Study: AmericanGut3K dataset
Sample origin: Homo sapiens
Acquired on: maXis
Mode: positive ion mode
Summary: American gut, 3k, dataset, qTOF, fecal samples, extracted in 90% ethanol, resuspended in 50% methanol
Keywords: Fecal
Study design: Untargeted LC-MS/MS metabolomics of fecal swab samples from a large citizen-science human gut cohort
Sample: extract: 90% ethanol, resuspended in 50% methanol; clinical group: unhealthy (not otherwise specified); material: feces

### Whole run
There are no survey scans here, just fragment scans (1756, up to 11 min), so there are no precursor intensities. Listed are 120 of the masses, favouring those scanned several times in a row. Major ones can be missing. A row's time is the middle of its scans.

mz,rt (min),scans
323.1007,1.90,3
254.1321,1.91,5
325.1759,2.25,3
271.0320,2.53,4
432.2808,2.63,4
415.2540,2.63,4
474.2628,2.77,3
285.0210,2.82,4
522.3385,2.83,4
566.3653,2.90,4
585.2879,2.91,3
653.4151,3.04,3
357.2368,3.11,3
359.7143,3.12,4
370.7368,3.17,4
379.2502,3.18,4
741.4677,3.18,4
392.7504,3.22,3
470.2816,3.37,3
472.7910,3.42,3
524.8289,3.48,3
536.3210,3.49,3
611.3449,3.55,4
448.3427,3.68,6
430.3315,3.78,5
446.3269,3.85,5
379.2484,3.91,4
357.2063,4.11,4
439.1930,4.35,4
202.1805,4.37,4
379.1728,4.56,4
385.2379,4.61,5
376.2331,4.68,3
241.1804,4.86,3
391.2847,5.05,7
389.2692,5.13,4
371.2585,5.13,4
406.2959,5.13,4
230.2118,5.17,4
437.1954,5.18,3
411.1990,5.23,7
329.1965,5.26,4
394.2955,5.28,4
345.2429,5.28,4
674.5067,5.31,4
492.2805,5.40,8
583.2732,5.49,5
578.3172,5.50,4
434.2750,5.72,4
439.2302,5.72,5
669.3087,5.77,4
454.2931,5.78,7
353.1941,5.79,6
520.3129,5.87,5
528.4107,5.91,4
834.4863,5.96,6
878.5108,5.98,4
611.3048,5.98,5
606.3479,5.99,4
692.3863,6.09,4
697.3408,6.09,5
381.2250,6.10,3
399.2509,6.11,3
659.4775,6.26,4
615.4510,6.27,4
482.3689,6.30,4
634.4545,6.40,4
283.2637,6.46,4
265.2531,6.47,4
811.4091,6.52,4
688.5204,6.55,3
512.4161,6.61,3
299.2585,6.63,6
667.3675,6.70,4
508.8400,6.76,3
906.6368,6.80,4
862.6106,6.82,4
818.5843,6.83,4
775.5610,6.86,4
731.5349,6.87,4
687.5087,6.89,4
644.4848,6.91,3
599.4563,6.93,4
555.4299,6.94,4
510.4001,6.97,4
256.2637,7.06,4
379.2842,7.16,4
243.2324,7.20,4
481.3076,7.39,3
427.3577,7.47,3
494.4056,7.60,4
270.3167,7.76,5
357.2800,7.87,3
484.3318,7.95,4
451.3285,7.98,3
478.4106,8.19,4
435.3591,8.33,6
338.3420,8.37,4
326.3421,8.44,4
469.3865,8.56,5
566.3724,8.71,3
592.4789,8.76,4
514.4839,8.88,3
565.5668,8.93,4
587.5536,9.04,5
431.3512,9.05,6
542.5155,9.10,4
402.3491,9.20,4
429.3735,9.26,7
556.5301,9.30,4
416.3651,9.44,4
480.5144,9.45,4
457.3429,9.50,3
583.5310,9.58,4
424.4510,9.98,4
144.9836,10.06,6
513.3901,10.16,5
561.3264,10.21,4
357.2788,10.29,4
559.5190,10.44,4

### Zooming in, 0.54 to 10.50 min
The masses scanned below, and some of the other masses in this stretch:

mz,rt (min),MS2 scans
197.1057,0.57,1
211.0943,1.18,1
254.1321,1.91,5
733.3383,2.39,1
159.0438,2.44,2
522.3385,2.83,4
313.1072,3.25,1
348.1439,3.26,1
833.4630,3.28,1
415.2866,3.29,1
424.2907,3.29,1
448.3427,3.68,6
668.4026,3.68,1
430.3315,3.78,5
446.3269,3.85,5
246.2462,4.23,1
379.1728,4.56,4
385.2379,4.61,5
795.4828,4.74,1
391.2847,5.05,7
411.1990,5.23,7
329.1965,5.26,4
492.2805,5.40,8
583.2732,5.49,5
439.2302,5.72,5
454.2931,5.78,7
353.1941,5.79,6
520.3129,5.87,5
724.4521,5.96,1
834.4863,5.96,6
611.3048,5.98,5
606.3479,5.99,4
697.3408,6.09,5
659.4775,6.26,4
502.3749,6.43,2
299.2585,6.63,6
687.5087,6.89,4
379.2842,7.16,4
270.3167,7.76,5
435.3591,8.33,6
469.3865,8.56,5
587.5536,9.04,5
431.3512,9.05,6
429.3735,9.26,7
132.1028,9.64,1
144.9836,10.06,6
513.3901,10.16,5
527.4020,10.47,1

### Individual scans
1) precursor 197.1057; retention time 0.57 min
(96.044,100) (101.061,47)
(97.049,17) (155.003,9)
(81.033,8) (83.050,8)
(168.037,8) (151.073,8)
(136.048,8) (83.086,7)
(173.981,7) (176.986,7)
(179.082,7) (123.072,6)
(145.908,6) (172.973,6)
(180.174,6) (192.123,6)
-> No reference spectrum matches. No confident formula.

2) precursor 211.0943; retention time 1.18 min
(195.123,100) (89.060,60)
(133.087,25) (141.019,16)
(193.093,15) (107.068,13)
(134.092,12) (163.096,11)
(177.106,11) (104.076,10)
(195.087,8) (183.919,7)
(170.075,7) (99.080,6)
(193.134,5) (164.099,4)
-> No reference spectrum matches. No confident formula. Losses from the precursor: H2S to 177.106. Small ions: 89.060 C4H9O2+. Possible markers: 89.060 (polyethylene glycol unit).

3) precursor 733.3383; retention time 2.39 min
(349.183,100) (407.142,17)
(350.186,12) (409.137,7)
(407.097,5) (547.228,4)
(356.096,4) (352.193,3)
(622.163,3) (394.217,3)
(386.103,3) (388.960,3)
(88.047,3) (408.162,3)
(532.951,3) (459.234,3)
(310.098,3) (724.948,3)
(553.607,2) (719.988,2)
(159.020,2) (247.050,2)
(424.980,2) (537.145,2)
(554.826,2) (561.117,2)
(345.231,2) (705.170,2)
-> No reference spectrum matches. No confident formula.

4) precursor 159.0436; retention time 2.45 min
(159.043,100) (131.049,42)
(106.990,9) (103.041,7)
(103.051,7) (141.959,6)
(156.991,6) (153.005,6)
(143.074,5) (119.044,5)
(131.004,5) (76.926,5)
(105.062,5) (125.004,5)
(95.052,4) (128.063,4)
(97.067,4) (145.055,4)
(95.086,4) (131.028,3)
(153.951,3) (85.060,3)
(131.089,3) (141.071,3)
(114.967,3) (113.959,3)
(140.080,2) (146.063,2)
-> Best ion formula, uncertain: C10H7O2+.

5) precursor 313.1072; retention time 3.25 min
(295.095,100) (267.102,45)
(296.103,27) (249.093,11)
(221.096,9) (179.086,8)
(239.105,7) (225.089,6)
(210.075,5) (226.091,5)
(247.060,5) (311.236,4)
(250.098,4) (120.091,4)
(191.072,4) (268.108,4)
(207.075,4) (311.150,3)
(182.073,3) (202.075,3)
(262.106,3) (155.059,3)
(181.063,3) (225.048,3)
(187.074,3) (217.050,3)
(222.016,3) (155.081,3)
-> Ion formula C18H17O5+; adduct and structure open. (p = 1.00).
Peak formulas, by exact mass:
221.096 = C16H13O+ loss of C2H4O4
225.089 = C15H13O2+ loss of C3H4O3
239.105 = C16H15O2+ loss of C2H2O3
247.060 = C13H11O5+ loss of C5H6
267.102 = C17H15O3+ loss of CH2O2
295.095 = C18H15O4+ loss of H2O
296.103 = C18H16O4+•

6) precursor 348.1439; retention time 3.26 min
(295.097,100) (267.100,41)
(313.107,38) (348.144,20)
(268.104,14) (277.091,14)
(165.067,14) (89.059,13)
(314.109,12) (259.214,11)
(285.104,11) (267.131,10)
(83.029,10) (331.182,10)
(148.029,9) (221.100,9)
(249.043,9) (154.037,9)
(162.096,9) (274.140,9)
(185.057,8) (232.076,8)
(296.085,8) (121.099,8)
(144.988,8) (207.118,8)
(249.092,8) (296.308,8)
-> Ion formula C18H22NO6+; adduct and structure open. (p = 0.94).
Peak formulas, by exact mass:
89.059 = C4H9O2+
221.100 = C9H17O6+
232.076 = C16H10NO+
249.092 = C17H13O2+
267.100 = C17H15O3+
295.097 = C18H15O4+ loss of 2 H2O + NH3
313.107 = C18H17O5+ loss of H2O + NH3
348.144 = precursor

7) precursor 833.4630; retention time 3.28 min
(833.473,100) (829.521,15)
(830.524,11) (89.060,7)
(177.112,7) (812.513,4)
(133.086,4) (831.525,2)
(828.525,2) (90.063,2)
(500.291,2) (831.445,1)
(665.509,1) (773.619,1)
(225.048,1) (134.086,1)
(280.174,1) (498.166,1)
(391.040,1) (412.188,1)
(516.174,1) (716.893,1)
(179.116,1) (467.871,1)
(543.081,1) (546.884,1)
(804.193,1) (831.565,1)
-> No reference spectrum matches. No confident formula. Small ions: 89.060 C4H9O2+. Possible markers: 89.060 (polyethylene glycol unit).

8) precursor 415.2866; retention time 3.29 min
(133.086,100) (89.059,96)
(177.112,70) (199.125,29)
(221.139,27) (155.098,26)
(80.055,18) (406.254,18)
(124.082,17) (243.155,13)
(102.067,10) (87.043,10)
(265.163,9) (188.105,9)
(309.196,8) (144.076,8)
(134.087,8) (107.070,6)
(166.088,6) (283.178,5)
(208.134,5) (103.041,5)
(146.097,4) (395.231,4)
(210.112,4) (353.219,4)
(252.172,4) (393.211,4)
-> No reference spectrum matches. No confident formula. Small ions: 144.076 C5H10N3O2+, 107.070 C4H11O3+, 89.059 C4H9O2+, 87.043 C4H7O2+. Possible markers: 89.059 (polyethylene glycol unit).

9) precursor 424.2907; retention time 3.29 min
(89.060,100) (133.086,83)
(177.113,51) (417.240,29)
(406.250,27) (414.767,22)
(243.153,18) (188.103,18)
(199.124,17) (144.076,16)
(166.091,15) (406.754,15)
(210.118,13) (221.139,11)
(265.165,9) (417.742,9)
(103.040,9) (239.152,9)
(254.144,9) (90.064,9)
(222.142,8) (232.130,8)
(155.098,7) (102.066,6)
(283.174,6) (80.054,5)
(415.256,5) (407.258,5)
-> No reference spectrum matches. Tentative formulas, best first: C20H42NO8+ 0.17. Small ions: 144.076 C5H10N3O2+, 103.040 C4H7O3+, 89.060 C4H9O2+. Possible markers: 89.060 (polyethylene glycol unit).

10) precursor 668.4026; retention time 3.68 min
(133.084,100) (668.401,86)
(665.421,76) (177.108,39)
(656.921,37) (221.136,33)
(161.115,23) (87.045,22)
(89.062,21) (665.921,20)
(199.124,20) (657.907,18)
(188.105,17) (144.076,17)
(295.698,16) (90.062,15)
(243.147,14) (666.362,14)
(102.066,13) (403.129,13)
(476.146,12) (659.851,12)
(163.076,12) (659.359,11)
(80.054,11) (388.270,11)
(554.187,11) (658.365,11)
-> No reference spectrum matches. No confident formula. Small ions: 102.066 C3H8N3O+, 87.045 C4H7O2+.

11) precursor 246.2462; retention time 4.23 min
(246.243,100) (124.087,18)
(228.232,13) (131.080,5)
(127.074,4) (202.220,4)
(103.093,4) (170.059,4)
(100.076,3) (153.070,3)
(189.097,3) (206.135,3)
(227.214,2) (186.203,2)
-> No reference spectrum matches. No confident formula.

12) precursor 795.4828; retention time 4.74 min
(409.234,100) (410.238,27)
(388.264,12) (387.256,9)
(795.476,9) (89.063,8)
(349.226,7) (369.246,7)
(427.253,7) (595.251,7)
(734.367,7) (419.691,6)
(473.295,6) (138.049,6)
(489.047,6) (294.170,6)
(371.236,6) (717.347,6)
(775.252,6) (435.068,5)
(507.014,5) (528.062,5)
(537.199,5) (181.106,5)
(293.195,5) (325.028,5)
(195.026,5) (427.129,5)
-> Ion formula C48H68NaO8+; adduct and structure open. This ion alone may not settle the call. (p = 0.93).
Peak formulas, by exact mass:
181.106 = C7H17O5+
195.026 = C7H8NaO5+
293.195 = C14H29O6+
369.246 = C17H37O8+
795.476 = precursor

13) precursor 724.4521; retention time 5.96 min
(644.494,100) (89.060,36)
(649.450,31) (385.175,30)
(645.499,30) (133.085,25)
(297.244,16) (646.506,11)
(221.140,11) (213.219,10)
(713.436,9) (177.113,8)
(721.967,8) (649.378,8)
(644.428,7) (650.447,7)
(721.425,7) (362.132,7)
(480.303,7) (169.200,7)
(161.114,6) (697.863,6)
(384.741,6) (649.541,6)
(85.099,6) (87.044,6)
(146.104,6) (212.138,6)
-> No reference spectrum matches. No confident formula. Losses from the precursor: SO3 to 644.494. Small ions: 89.060 C4H9O2+, 87.044 C4H7O2+. Possible markers: 89.060 (polyethylene glycol unit).

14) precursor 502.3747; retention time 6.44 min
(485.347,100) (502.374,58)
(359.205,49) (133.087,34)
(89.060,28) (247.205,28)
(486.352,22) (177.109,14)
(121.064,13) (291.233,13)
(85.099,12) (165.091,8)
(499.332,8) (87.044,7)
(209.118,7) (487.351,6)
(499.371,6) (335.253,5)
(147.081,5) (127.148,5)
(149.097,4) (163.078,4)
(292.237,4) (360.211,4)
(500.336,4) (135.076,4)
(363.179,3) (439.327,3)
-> Ion formula C27H52NO7+; adduct and structure open. (p = 0.90). Likely class: Benzene and substituted derivatives.
Peak formulas, by exact mass:
87.044 = C4H7O2+
121.064 = C8H9O+
127.148 = C9H19+
147.081 = C10H11O+
165.091 = C10H13O2+
209.118 = C12H17O3+
247.205 = C17H27O+
359.205 = C18H31O7+
485.347 = C27H49O7+ loss of NH3

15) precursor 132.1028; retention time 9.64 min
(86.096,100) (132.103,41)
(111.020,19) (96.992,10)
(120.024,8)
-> Tentatively Leucine, CC(C)CC(N)C(=O)O or a related isomer (C6H13NO2, [M+H]+). (p = 0.60). Likely class: Carboxylic acids and derivatives. This scan alone may not settle the call.
Peak formulas, by exact mass:
86.096 = C5H12N+ loss of CH2O2
132.103 = precursor

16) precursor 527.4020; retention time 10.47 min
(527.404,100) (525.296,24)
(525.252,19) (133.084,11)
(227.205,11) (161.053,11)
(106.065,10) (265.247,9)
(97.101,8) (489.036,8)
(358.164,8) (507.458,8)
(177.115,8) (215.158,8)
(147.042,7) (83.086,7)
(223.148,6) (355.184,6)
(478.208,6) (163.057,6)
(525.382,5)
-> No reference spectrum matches. No confident formula. Small ions: 106.065 C7H8N+, 97.101 C7H13+, 83.086 C6H11+.

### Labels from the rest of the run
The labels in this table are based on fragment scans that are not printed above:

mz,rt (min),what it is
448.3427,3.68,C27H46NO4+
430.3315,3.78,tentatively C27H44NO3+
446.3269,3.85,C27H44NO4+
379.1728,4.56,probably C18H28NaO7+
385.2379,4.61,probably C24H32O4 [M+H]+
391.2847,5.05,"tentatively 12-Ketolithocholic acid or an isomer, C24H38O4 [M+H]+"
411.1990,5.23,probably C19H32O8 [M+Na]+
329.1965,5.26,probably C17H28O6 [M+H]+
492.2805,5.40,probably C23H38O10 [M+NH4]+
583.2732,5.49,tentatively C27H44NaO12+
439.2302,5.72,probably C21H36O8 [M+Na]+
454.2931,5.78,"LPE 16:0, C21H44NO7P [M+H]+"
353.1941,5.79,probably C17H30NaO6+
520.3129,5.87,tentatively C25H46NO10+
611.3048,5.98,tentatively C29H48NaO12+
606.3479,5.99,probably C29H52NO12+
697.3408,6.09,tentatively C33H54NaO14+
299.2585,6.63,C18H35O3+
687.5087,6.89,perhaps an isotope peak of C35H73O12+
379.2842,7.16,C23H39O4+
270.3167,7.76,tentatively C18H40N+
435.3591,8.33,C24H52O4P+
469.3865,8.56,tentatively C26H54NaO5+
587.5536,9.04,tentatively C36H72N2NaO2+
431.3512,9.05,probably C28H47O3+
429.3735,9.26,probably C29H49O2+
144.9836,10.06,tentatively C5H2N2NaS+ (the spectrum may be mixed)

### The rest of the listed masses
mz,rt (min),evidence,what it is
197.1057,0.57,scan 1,unlabelled
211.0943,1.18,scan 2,unlabelled
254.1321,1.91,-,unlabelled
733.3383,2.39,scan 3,unlabelled
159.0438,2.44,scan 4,tentatively C10H7O2+
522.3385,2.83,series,"likely a PEG-type polymer or detergent, in a series with steps of C2H4O"
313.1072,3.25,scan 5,C18H17O5+
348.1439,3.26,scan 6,C18H22NO6+
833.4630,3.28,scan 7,unlabelled
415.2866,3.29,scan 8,unlabelled
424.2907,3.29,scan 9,unlabelled
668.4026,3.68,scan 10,unlabelled
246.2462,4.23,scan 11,unlabelled
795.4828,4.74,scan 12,probably C48H68NaO8+
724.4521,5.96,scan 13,unlabelled
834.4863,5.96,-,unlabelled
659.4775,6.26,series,"likely a PEG-type polymer or detergent, in a series with steps of C2H4O"
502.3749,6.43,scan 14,"C27H52NO7+, in a PEG-type series, so probably a contaminant"
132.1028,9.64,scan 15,"tentatively Leucine or an isomer, C6H13NO2 [M+H]+"
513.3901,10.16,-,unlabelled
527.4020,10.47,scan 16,unlabelled